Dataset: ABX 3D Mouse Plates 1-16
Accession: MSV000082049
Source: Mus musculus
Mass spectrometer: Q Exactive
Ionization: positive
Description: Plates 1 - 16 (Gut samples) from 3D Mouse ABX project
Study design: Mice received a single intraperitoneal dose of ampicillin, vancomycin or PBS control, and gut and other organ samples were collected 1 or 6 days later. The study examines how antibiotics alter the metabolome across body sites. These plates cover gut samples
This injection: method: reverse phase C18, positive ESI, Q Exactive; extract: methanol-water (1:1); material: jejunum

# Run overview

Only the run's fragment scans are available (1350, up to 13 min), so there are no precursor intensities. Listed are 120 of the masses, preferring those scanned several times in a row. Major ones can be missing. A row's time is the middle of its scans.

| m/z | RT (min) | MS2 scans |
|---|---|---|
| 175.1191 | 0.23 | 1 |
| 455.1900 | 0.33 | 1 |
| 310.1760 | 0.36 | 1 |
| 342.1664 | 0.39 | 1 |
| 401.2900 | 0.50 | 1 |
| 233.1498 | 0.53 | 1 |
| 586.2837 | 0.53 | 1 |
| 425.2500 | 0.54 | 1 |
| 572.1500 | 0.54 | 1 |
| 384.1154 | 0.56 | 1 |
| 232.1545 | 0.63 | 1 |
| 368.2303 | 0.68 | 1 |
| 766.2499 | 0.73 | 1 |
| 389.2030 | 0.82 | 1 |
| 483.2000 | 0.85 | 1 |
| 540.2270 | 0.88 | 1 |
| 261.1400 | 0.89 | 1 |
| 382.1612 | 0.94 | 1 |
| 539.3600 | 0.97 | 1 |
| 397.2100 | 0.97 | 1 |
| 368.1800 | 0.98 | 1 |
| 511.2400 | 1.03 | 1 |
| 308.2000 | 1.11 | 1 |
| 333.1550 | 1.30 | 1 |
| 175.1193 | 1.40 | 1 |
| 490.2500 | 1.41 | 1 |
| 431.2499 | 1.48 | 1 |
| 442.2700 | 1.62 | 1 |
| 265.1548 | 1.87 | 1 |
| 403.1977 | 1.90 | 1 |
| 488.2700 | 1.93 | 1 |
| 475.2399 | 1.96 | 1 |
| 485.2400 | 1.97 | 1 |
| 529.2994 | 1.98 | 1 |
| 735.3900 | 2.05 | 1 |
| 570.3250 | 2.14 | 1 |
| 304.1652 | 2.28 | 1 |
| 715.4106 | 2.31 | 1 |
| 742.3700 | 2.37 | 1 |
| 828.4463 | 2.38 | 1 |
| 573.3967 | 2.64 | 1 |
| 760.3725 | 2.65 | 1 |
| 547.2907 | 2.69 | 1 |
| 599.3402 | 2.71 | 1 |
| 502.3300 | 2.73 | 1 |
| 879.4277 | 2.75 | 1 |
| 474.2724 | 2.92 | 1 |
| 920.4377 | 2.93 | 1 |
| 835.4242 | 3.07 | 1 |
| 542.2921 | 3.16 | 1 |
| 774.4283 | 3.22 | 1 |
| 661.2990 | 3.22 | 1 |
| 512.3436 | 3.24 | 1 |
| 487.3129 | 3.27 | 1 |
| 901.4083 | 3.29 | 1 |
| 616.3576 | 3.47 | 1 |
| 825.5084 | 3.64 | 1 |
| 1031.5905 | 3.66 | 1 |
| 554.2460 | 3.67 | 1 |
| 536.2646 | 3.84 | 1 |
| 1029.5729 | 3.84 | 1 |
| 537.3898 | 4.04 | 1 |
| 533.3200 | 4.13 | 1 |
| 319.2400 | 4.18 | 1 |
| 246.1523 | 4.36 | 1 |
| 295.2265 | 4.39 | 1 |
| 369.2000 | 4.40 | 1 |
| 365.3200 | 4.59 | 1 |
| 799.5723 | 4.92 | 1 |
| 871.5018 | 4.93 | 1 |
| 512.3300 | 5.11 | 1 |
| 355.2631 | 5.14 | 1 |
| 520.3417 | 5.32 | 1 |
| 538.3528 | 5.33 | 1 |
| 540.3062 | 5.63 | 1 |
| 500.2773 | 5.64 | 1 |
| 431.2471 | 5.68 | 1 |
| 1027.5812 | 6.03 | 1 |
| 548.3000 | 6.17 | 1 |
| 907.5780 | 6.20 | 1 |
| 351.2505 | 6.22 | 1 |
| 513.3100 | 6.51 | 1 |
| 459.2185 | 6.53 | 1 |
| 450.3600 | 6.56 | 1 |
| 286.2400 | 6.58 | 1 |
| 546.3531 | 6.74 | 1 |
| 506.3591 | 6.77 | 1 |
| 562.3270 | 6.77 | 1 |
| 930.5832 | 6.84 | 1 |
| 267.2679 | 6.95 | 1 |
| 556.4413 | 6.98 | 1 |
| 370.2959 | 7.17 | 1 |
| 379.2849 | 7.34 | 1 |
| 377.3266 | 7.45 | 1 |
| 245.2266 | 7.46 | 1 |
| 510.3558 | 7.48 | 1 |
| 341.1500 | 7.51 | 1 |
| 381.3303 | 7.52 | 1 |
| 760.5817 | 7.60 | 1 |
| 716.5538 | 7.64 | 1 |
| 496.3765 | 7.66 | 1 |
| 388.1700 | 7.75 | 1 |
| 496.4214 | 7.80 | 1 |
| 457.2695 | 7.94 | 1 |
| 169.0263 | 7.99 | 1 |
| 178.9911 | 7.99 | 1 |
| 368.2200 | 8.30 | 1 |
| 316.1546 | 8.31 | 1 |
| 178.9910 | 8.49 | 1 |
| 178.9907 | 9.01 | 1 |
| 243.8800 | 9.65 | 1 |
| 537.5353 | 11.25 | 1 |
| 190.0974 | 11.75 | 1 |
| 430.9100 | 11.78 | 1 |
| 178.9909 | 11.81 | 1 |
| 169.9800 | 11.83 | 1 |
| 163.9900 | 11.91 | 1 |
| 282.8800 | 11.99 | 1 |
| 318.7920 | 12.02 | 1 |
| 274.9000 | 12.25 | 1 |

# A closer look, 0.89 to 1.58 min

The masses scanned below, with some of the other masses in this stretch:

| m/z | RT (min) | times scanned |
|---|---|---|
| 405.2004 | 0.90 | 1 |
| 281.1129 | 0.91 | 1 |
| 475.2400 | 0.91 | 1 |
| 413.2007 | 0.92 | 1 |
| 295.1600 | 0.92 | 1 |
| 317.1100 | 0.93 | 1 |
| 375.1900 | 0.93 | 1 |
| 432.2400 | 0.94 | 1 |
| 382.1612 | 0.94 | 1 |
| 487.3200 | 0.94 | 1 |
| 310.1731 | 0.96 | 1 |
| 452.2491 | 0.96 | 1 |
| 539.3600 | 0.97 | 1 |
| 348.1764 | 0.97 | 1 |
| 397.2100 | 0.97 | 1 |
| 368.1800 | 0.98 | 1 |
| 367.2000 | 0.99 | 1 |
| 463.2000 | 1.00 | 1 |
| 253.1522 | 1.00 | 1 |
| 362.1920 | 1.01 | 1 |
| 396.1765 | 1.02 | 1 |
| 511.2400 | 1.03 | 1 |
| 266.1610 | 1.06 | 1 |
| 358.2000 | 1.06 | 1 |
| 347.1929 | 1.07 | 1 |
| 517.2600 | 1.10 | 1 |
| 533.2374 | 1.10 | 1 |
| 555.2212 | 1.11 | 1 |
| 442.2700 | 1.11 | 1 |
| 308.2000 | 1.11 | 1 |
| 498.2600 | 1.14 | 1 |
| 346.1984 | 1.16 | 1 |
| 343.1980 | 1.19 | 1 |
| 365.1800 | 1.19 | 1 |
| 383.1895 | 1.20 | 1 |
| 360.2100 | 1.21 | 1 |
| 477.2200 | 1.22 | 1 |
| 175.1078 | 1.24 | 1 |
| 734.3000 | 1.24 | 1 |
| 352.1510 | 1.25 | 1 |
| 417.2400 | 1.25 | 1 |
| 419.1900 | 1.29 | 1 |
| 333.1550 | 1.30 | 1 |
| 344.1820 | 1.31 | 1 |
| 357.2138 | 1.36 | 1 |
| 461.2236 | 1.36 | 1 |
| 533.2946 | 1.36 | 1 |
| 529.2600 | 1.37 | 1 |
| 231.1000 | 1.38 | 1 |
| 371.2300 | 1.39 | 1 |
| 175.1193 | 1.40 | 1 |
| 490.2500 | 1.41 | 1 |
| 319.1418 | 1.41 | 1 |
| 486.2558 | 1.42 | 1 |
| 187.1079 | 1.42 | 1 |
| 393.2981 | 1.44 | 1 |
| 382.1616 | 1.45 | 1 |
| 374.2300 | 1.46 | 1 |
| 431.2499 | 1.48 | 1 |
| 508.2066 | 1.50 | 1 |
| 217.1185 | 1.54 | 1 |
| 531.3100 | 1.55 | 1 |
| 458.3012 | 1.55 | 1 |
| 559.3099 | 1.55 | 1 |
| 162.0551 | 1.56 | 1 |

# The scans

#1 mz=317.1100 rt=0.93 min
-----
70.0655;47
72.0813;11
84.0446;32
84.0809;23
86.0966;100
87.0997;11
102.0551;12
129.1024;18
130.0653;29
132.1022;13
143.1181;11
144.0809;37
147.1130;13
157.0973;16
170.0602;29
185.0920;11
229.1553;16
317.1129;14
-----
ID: Ion formula probably C14H18N2NaO5+. A better scan would help confirm this. (p = 0.68).
Annotated peaks:
- 317.1129 = C14H18N2NaO5+ precursor
- 185.0920 = C8H13N2O3+
- 170.0602 = C11H8NO+
- 157.0973 = C7H13N2O2+
- 147.1130 = C6H15N2O2+
- 144.0809 = C10H10N+
- 143.1181 = C7H15N2O+
- 132.1022 = C6H14NO2+
- 130.0653 = C9H8N+
- 102.0551 = C4H8NO2+
- 86.0966 = C5H12N+
- 84.0809 = C5H10N+
- 84.0446 = C4H6NO+
- 72.0813 = C4H10N+
- 70.0655 = C4H8N+
Candidates for C14H18N2O5 [M+Na]+, with the chance of each:
- Glutamylphenylalanine, NC(CCC(=O)NC(Cc1ccccc1)C(=O)O)C(=O)O, p=21%
- 4-amino-4-[(1-carboxy-2-phenylethyl)carbamoyl]butanoic acid, NC(CCC(=O)O)C(=O)NC(Cc1ccccc1)C(=O)O, p=3%
- something else, p=76%

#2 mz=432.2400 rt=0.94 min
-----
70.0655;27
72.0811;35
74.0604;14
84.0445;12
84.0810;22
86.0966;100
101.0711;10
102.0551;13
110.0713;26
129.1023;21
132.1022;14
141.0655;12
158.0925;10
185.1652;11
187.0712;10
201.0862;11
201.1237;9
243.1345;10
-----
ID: Fragments with one fitting formula: 158.0925 C6H12N3O2+, 141.0655 C6H9N2O2+, 132.1022 C6H14NO2+, 110.0713 C5H8N3+, 102.0551 C4H8NO2+, 101.0711 C4H9N2O+, 86.0966 C5H12N+, 84.0810 C5H10N+, 84.0445 C4H6NO+, 74.0604 C3H8NO+, 72.0811 C4H10N+, 70.0655 C4H8N+.

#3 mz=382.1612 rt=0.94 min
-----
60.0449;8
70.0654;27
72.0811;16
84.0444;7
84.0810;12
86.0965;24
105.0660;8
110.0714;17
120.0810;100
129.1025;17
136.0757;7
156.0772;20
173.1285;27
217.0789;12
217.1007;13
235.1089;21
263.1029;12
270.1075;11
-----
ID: Tentatively Phe-Asp-Thr, CC(O)C(NC(=O)C(CC(=O)O)NC(=O)C(N)Cc1ccccc1)C(=O)O or a related isomer (C17H23N3O7, [M+H]+). (p = 0.52). Likely class: Polypeptides.
Annotated peaks:
- 270.1075 = C11H16N3O5+
- 263.1029 = C13H15N2O4+
- 235.1089 = C12H15N2O3+
- 173.1285 = C8H17N2O2+
- 156.0772 = C6H10N3O2+
- 136.0757 = C8H10NO+
- 120.0810 = C8H10N+
- 110.0714 = C5H8N3+
- 105.0660 = C3H9N2O2+
- 86.0965 = C5H12N+
- 84.0810 = C5H10N+
- 84.0444 = C4H6NO+
- 72.0811 = C4H10N+
- 70.0654 = C4H8N+
- 60.0449 = C2H6NO+
Candidates for C17H23N3O7 [M+H]+, with the chance of each:
- Phe-Asp-Thr, CC(O)C(NC(=O)C(CC(=O)O)NC(=O)C(N)Cc1ccccc1)C(=O)O, p=41%
- Phe-Ser-Glu, NC(Cc1ccccc1)C(=O)NC(CO)C(=O)NC(CCC(=O)O)C(=O)O, p=5%
- Ser-Phe-Glu, NC(CO)C(=O)NC(Cc1ccccc1)C(=O)NC(CCC(=O)O)C(=O)O, p=3%
- something else, p=51%

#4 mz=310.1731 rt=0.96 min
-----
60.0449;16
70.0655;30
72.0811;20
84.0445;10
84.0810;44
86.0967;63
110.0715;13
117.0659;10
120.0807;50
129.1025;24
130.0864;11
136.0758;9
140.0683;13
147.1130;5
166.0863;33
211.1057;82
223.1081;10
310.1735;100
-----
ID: Ion C13H25N3NaO4+, likely [M+Na]+ of C13H25N3O4; structure open. (p = 0.74).
Annotated peaks:
- 310.1735 = C13H25N3NaO4+ precursor
- 223.1081 = C11H15N2O3+
- 211.1057 = C8H16N2NaO3+
- 166.0863 = C9H12NO2+
- 147.1130 = C6H15N2O2+
- 140.0683 = C5H11NNaO2+
- 136.0758 = C8H10NO+
- 130.0864 = C6H12NO2+
- 120.0807 = C8H10N+
- 117.0659 = C4H9N2O2+
- 110.0715 = C5H8N3+
- 86.0967 = C5H12N+
- 84.0810 = C5H10N+
- 84.0445 = C4H6NO+
- 72.0811 = C4H10N+
- 70.0655 = C4H8N+
- 60.0449 = C2H6NO+

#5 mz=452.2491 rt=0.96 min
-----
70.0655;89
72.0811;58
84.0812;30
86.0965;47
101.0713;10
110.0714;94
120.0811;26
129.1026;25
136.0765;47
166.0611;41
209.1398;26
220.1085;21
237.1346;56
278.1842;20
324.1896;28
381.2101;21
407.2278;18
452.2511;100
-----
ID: Ion C19H35N5NaO6+, likely [M+Na]+ of C19H35N5O6; structure open. (p = 0.73).
Annotated peaks:
- 452.2511 = C19H35N5NaO6+ precursor
- 407.2278 = C18H32N4NaO5+
- 381.2101 = C16H30N4NaO5+
- 278.1842 = C13H25N3NaO2+
- 220.1085 = C11H14N3O2+
- 209.1398 = C10H17N4O+
- 166.0611 = C7H8N3O2+
- 136.0765 = C8H10NO+
- 120.0811 = C8H10N+
- 110.0714 = C5H8N3+
- 101.0713 = C4H9N2O+
- 86.0965 = C5H12N+
- 84.0812 = C5H10N+
- 72.0811 = C4H10N+
- 70.0655 = C4H8N+

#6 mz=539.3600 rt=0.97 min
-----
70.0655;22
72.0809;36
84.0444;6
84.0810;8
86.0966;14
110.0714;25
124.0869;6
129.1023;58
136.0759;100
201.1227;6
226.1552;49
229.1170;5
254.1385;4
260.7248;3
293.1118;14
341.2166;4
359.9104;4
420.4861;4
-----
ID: Fragments with one fitting formula: 136.0759 C8H10NO+, 124.0869 C6H10N3+, 110.0714 C5H8N3+, 86.0966 C5H12N+, 84.0810 C5H10N+, 84.0444 C4H6NO+, 72.0809 C4H10N+, 70.0655 C4H8N+.

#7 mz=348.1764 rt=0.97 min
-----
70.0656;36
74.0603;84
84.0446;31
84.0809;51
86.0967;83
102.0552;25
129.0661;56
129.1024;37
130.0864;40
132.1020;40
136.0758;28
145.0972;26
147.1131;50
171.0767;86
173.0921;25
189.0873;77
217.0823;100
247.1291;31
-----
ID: Tentatively Thr-Asp-Ile, CCC(C)C(NC(=O)C(CC(=O)O)NC(=O)C(N)C(C)O)C(=O)O or a related isomer (C14H25N3O7, [M+H]+). (p = 0.52). Likely class: Polypeptides.
Annotated peaks:
- 247.1291 = C10H19N2O5+
- 217.0823 = C8H13N2O5+
- 189.0873 = C7H13N2O4+
- 173.0921 = C7H13N2O3+
- 171.0767 = C7H11N2O3+
- 147.1131 = C6H15N2O2+
- 145.0972 = C6H13N2O2+
- 136.0758 = C8H10NO+
- 132.1020 = C6H14NO2+
- 130.0864 = C6H12NO2+
- 129.0661 = C5H9N2O2+
- 102.0552 = C4H8NO2+
- 86.0967 = C5H12N+
- 84.0809 = C5H10N+
- 84.0446 = C4H6NO+
- 74.0603 = C3H8NO+
- 70.0656 = C4H8N+
Candidates for C14H25N3O7 [M+H]+, with the chance of each:
- Thr-Asp-Ile, CCC(C)C(NC(=O)C(CC(=O)O)NC(=O)C(N)C(C)O)C(=O)O, p=29%
- Thr-Asp-Leu, CC(C)CC(NC(=O)C(CC(=O)O)NC(=O)C(N)C(C)O)C(=O)O, p=10%
- something else, p=61%

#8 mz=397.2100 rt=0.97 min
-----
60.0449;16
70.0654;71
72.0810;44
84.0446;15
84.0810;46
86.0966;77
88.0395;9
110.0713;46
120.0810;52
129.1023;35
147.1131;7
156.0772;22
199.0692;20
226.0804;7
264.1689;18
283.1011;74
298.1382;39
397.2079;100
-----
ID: Ion formula probably C18H29N4O6+. Another ion of the same compound would help confirm this. (p = 0.59).
Annotated peaks:
- 397.2079 = C18H29N4O6+ precursor
- 156.0772 = C6H10N3O2+
- 147.1131 = C6H15N2O2+
- 120.0810 = C8H10N+
- 110.0713 = C5H8N3+
- 88.0395 = C3H6NO2+
- 86.0966 = C5H12N+
- 84.0810 = C5H10N+
- 84.0446 = C4H6NO+
- 72.0810 = C4H10N+
- 70.0654 = C4H8N+
- 60.0449 = C2H6NO+

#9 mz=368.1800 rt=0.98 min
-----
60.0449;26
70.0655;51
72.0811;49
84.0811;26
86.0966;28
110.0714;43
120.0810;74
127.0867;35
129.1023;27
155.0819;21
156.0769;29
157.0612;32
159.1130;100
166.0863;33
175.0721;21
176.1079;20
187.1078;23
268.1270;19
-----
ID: Fragments with one fitting formula: 159.1130 C7H15N2O2+, 157.0612 C6H9N2O3+, 156.0769 C6H10N3O2+, 155.0819 C7H11N2O2+, 127.0867 C6H11N2O+, 120.0810 C8H10N+, 110.0714 C5H8N3+, 86.0966 C5H12N+, 84.0811 C5H10N+, 72.0811 C4H10N+, 70.0655 C4H8N+, 60.0449 C2H6NO+.

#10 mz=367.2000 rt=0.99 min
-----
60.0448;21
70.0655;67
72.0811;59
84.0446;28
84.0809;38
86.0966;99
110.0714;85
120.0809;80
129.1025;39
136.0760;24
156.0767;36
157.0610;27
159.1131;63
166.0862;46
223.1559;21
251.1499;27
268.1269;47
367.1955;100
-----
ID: Fragments with one fitting formula: 159.1131 C7H15N2O2+, 157.0610 C6H9N2O3+, 156.0767 C6H10N3O2+, 136.0760 C8H10NO+, 120.0809 C8H10N+, 110.0714 C5H8N3+, 86.0966 C5H12N+, 84.0809 C5H10N+, 84.0446 C4H6NO+, 72.0811 C4H10N+, 70.0655 C4H8N+, 60.0448 C2H6NO+.

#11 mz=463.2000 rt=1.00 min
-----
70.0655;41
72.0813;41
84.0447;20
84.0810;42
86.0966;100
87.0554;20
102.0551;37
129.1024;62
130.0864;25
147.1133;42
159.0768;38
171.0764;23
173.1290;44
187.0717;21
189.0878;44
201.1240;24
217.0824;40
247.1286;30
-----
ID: Fragments with one fitting formula: 173.1290 C8H17N2O2+, 171.0764 C7H11N2O3+, 159.0768 C6H11N2O3+, 147.1133 C6H15N2O2+, 130.0864 C6H12NO2+, 102.0551 C4H8NO2+, 87.0554 C3H7N2O+, 86.0966 C5H12N+, 84.0810 C5H10N+, 84.0447 C4H6NO+, 72.0813 C4H10N+, 70.0655 C4H8N+.

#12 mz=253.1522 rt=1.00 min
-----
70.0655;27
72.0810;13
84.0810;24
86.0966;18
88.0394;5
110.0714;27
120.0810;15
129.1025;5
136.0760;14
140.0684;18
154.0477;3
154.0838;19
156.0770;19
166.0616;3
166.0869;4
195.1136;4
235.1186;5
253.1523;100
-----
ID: Ion C11H22N2NaO3+, likely [M+Na]+ of C11H22N2O3; structure open. (p = 0.90). Likely class: Carboxylic acids and derivatives.
Annotated peaks:
- 253.1523 = C11H22N2NaO3+ precursor
- 166.0869 = C9H12NO2+
- 154.0838 = C6H13NNaO2+
- 154.0477 = C5H9NNaO3+
- 140.0684 = C5H11NNaO2+
- 136.0760 = C8H10NO+
- 120.0810 = C8H10N+
- 88.0394 = C3H6NO2+
- 86.0966 = C5H12N+
- 84.0810 = C5H10N+
- 72.0810 = C4H10N+
- 70.0655 = C4H8N+

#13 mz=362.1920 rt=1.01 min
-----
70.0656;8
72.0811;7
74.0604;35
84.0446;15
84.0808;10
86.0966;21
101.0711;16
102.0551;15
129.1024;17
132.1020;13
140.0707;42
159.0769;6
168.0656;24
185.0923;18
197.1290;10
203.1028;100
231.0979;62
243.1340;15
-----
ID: Ion C15H28N3O7+, likely [M+H]+ of C15H27N3O7; structure open. (p = 0.99). Likely class: Polypeptides.
Annotated peaks:
- 243.1340 = C11H19N2O4+
- 231.0979 = C9H15N2O5+
- 203.1028 = C8H15N2O4+
- 197.1290 = C10H17N2O2+
- 185.0923 = C8H13N2O3+
- 168.0656 = C8H10NO3+
- 159.0769 = C6H11N2O3+
- 140.0707 = C7H10NO2+
- 132.1020 = C6H14NO2+
- 102.0551 = C4H8NO2+
- 101.0711 = C4H9N2O+
- 86.0966 = C5H12N+
- 84.0808 = C5H10N+
- 84.0446 = C4H6NO+
- 74.0604 = C3H8NO+
- 72.0811 = C4H10N+
- 70.0656 = C4H8N+
Candidates for C15H27N3O7 [M+H]+, with the chance of each:
- Thr-Glu-Leu, CC(C)CC(NC(=O)C(CCC(=O)O)NC(=O)C(N)C(C)O)C(=O)O, p=25%
- Thr-Glu-Ile, CCC(C)C(NC(=O)C(CCC(=O)O)NC(=O)C(N)C(C)O)C(=O)O, p=9%
- something else, p=66%

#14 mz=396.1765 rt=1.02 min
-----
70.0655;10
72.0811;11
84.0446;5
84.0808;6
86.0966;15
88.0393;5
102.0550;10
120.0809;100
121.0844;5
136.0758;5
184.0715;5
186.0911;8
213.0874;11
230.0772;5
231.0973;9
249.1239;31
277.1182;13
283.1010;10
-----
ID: Tentatively Phe-Glu-Thr, CC(O)C(NC(=O)C(CCC(=O)O)NC(=O)C(N)Cc1ccccc1)C(=O)O or a related isomer (C18H25N3O7, [M+H]+). (p = 0.52).
Annotated peaks:
- 277.1182 = C14H17N2O4+
- 249.1239 = C13H17N2O3+
- 231.0973 = C9H15N2O5+
- 230.0772 = C8H12N3O5+
- 213.0874 = C9H13N2O4+
- 186.0911 = C12H12NO+
- 184.0715 = C7H10N3O3+
- 136.0758 = C8H10NO+
- 120.0809 = C8H10N+
- 102.0550 = C4H8NO2+
- 88.0393 = C3H6NO2+
- 86.0966 = C5H12N+
- 84.0808 = C5H10N+
- 84.0446 = C4H6NO+
- 72.0811 = C4H10N+
- 70.0655 = C4H8N+
Candidates for C18H25N3O7 [M+H]+, with the chance of each:
- Phe-Glu-Thr, CC(O)C(NC(=O)C(CCC(=O)O)NC(=O)C(N)Cc1ccccc1)C(=O)O, p=40%
- Glu-Phe-Thr, CC(O)C(NC(=O)C(Cc1ccccc1)NC(=O)C(N)CCC(=O)O)C(=O)O, p=20%
- something else, p=40%

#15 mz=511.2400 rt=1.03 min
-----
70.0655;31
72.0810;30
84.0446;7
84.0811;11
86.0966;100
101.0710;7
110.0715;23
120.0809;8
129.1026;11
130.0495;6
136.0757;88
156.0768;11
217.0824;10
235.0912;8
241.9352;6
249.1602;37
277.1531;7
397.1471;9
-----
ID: Ion C23H35N4O9+, likely [M+H]+ of C23H34N4O9; structure open. (p = 0.74). Likely class: Polypeptides.
Annotated peaks:
- 249.1602 = C14H21N2O2+
- 217.0824 = C8H13N2O5+
- 156.0768 = C6H10N3O2+
- 136.0757 = C8H10NO+
- 130.0495 = C5H8NO3+
- 120.0809 = C8H10N+
- 110.0715 = C5H8N3+
- 101.0710 = C4H9N2O+
- 86.0966 = C5H12N+
- 84.0811 = C5H10N+
- 84.0446 = C4H6NO+
- 72.0810 = C4H10N+
- 70.0655 = C4H8N+

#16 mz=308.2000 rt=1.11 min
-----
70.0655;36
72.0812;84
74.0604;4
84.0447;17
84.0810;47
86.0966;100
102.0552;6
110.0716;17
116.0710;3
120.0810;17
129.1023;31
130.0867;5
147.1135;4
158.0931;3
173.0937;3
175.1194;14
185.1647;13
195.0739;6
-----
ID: Tentative formulas, best first: C21H26NO+ 0.26. Fragments with one fitting formula: 130.0867 C6H12NO2+, 120.0810 C8H10N+, 102.0552 C4H8NO2+, 86.0966 C5H12N+, 84.0810 C5H10N+, 84.0447 C4H6NO+, 72.0812 C4H10N+, 70.0655 C4H8N+.

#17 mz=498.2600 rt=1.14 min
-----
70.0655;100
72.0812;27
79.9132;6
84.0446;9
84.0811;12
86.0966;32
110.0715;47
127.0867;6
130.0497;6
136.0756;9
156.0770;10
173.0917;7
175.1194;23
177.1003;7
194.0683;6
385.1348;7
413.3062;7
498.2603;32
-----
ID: Tentative formulas, best first: C27H36N3O6+ 0.11. Fragments with one fitting formula: 173.0917 C7H13N2O3+, 156.0770 C6H10N3O2+, 130.0497 C5H8NO3+, 127.0867 C6H11N2O+, 110.0715 C5H8N3+, 86.0966 C5H12N+, 84.0811 C5H10N+, 84.0446 C4H6NO+, 72.0812 C4H10N+, 70.0655 C4H8N+.

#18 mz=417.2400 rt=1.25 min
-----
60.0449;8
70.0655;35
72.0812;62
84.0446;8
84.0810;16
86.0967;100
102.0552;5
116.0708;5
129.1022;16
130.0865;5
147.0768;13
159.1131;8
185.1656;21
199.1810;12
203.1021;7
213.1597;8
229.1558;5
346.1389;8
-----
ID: Tentative formulas, best first: C23H33N2O5+ 0.10. Fragments with one fitting formula: 159.1131 C7H15N2O2+, 147.0768 C5H11N2O3+, 86.0967 C5H12N+, 84.0810 C5H10N+, 84.0446 C4H6NO+, 72.0812 C4H10N+, 70.0655 C4H8N+, 60.0449 C2H6NO+.

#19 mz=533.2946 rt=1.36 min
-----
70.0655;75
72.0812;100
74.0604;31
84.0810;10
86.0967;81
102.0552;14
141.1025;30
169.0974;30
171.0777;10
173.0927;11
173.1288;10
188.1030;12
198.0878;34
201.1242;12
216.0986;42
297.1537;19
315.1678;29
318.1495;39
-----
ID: Fragments with one fitting formula: 173.1288 C8H17N2O2+, 169.0974 C8H13N2O2+, 141.1025 C7H13N2O+, 102.0552 C4H8NO2+, 86.0967 C5H12N+, 84.0810 C5H10N+, 74.0604 C3H8NO+, 72.0812 C4H10N+, 70.0655 C4H8N+.

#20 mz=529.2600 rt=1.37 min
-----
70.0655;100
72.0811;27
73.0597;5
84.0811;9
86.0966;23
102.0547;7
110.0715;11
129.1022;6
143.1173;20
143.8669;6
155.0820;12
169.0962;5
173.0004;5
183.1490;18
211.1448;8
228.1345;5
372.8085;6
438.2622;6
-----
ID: Fragments with one fitting formula: 155.0820 C7H11N2O2+, 110.0715 C5H8N3+, 102.0547 C4H8NO2+, 86.0966 C5H12N+, 84.0811 C5H10N+, 72.0811 C4H10N+, 70.0655 C4H8N+.

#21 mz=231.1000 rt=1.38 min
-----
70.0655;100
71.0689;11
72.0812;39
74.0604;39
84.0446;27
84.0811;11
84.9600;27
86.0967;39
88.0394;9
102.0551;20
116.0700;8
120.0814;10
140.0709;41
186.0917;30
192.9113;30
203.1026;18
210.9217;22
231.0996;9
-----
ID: Fragments with one fitting formula: 120.0814 C8H10N+, 86.0967 C5H12N+, 84.0811 C5H10N+, 84.0446 C4H6NO+, 74.0604 C3H8NO+, 72.0812 C4H10N+, 70.0655 C4H8N+.

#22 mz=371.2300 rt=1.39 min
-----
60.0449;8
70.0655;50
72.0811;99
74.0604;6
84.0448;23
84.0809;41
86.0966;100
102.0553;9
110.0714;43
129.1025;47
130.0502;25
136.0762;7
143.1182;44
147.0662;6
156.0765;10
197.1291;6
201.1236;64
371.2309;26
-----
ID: Ion C17H31N4O5+, likely [M+H]+ of C17H30N4O5; structure open. A better scan would help confirm this. (p = 0.86).
Annotated peaks:
- 371.2309 = C17H31N4O5+ precursor
- 201.1236 = C9H17N2O3+
- 197.1291 = C10H17N2O2+
- 156.0765 = C6H10N3O2+
- 143.1182 = C7H15N2O+
- 136.0762 = C8H10NO+
- 130.0502 = C5H8NO3+
- 110.0714 = C5H8N3+
- 102.0553 = C4H8NO2+
- 86.0966 = C5H12N+
- 84.0809 = C5H10N+
- 84.0448 = C4H6NO+
- 74.0604 = C3H8NO+
- 72.0811 = C4H10N+
- 70.0655 = C4H8N+
- 60.0449 = C2H6NO+

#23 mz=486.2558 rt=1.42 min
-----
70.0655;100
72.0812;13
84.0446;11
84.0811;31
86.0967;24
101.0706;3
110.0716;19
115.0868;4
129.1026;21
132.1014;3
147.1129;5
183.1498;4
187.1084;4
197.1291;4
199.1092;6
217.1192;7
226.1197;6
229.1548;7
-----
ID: Ion formula probably C21H36N5O8+. (p = 0.75).
Annotated peaks:
- 229.1548 = C11H21N2O3+
- 226.1197 = C10H16N3O3+
- 217.1192 = C9H17N2O4+
- 197.1291 = C10H17N2O2+
- 147.1129 = C6H15N2O2+
- 115.0868 = C5H11N2O+
- 110.0716 = C5H8N3+
- 86.0967 = C5H12N+
- 84.0811 = C5H10N+
- 84.0446 = C4H6NO+
- 72.0812 = C4H10N+
- 70.0655 = C4H8N+

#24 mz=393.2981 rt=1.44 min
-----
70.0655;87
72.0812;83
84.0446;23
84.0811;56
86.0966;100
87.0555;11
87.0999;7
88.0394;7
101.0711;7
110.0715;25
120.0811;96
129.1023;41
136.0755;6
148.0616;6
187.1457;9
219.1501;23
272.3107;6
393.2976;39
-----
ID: Fragments with one fitting formula: 120.0811 C8H10N+, 110.0715 C5H8N3+, 101.0711 C4H9N2O+, 88.0394 C3H6NO2+, 87.0555 C3H7N2O+, 86.0966 C5H12N+, 84.0811 C5H10N+, 84.0446 C4H6NO+, 72.0812 C4H10N+, 70.0655 C4H8N+.

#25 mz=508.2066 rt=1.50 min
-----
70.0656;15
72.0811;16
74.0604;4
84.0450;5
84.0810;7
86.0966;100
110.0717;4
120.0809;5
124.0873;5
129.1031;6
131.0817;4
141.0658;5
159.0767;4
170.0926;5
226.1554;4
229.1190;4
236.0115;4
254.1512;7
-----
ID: Fragments with one fitting formula: 141.0658 C6H9N2O2+, 86.0966 C5H12N+, 84.0810 C5H10N+, 72.0811 C4H10N+, 70.0656 C4H8N+.

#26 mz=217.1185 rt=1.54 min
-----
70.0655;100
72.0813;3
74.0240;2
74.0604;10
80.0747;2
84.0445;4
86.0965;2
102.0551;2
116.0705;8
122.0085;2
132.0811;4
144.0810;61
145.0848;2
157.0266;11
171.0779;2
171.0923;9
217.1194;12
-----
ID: Ion C9H17N2O4+, likely [M+H]+ of C9H16N2O4; structure open. (p = 0.86). Likely class: Carboxylic acids and derivatives.
Annotated peaks:
- 217.1194 = C9H17N2O4+ precursor
- 116.0705 = C5H10NO2+
- 74.0604 = C3H8NO+
- 70.0655 = C4H8N+
Candidates for C9H16N2O4 [M+H]+, with the chance of each:
- prolylthreonine, CC(O)C(NC(=O)C1CCCN1)C(=O)O, p=8%
- 2-amino-4-[(2S)-pyrrolidine-2-carbonyl]oxybutanoic acid, NC(CCOC(=O)C1CCCN1)C(=O)O, p=3%
- something else, p=89%

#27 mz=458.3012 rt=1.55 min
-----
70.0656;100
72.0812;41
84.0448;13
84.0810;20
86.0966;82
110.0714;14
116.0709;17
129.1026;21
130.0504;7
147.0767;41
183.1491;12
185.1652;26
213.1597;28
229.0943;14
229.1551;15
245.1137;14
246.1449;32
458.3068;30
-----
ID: Tentative formulas, best first: C26H40N3O4+ 0.48. Fragments with one fitting formula: 147.0767 C5H11N2O3+, 130.0504 C5H8NO3+, 116.0709 C5H10NO2+, 110.0714 C5H8N3+, 86.0966 C5H12N+, 84.0810 C5H10N+, 84.0448 C4H6NO+, 72.0812 C4H10N+, 70.0656 C4H8N+.

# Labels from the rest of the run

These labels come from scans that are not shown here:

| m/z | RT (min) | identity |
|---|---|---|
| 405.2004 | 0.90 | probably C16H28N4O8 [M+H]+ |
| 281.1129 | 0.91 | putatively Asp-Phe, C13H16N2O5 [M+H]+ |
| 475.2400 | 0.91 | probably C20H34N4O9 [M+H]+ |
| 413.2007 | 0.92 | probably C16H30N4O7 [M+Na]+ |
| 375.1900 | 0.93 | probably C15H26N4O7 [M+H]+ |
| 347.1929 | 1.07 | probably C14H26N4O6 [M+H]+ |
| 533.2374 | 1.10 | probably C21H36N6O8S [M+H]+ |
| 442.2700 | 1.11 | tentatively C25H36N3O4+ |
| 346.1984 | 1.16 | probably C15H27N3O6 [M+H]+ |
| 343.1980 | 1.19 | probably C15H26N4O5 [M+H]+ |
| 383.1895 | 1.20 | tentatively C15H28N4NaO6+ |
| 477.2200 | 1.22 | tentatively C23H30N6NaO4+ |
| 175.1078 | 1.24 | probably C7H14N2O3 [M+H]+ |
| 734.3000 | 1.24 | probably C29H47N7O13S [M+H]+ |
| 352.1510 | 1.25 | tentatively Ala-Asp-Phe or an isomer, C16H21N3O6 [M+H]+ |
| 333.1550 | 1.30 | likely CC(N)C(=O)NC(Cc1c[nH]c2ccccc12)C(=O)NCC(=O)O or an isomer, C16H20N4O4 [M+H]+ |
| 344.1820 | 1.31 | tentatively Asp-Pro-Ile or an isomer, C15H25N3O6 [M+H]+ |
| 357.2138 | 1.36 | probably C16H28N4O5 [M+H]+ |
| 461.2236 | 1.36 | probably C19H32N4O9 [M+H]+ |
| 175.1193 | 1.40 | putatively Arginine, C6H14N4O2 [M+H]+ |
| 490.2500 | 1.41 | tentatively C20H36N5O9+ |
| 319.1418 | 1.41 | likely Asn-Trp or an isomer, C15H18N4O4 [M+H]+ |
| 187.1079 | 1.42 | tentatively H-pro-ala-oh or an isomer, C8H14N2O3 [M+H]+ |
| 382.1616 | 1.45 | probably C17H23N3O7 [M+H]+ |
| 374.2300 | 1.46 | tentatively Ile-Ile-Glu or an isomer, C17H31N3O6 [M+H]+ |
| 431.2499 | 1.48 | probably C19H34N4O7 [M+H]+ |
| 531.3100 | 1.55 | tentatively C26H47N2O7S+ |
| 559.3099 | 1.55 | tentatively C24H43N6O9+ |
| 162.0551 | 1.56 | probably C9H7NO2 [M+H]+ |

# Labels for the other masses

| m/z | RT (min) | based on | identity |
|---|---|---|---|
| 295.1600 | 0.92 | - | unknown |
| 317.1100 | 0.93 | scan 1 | tentatively C14H18N2NaO5+ |
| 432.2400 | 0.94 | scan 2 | unknown |
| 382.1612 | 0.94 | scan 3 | tentatively Phe-Asp-Thr or an isomer, C17H23N3O7 [M+H]+ |
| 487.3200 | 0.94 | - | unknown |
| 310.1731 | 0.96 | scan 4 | probably C13H25N3O4 [M+Na]+ |
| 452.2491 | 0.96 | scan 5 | probably C19H35N5O6 [M+Na]+ |
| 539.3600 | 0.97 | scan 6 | unknown |
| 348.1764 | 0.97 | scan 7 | tentatively Thr-Asp-Ile or an isomer, C14H25N3O7 [M+H]+ |
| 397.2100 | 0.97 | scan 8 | tentatively C18H29N4O6+ |
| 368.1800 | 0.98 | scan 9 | unknown |
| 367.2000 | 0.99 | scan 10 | unknown |
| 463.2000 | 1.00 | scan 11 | unknown |
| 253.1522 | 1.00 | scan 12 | probably C11H22N2O3 [M+Na]+ |
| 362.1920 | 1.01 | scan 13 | probably C15H27N3O7 [M+H]+ |
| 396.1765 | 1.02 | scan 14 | tentatively Phe-Glu-Thr or an isomer, C18H25N3O7 [M+H]+ |
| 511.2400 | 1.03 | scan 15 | probably C23H34N4O9 [M+H]+ |
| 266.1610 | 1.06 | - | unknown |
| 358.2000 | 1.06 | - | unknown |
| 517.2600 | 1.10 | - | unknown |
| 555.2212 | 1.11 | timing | probably [M+Na]+ of the molecule that gives 533.2374 (C21H36N6O8S) |
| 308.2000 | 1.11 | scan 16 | unknown |
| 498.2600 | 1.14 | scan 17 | unknown |
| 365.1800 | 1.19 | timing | probably [M+Na]+ of the molecule that gives 343.1980 (C15H26N4O5) |
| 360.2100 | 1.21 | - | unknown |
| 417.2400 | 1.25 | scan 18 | unknown |
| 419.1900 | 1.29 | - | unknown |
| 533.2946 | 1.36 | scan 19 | unknown |
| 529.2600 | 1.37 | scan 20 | unknown |
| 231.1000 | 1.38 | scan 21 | unknown |
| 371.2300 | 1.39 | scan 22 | probably C17H30N4O5 [M+H]+ |
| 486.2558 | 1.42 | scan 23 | tentatively C21H36N5O8+ |
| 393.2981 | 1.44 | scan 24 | unknown |
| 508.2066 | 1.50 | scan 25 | unknown |
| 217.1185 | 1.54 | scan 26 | probably C9H16N2O4 [M+H]+ |
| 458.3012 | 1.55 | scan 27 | unknown |

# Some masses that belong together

- At 1.10 min, 2 masses probably come from one molecule, C21H36N6O8S: 533.2374 [M+H]+ and 555.2212 [M+Na]+.
- At 1.19 min, 2 masses probably come from one molecule, C15H26N4O5: 343.1980 [M+H]+ and 365.1800 [M+Na]+.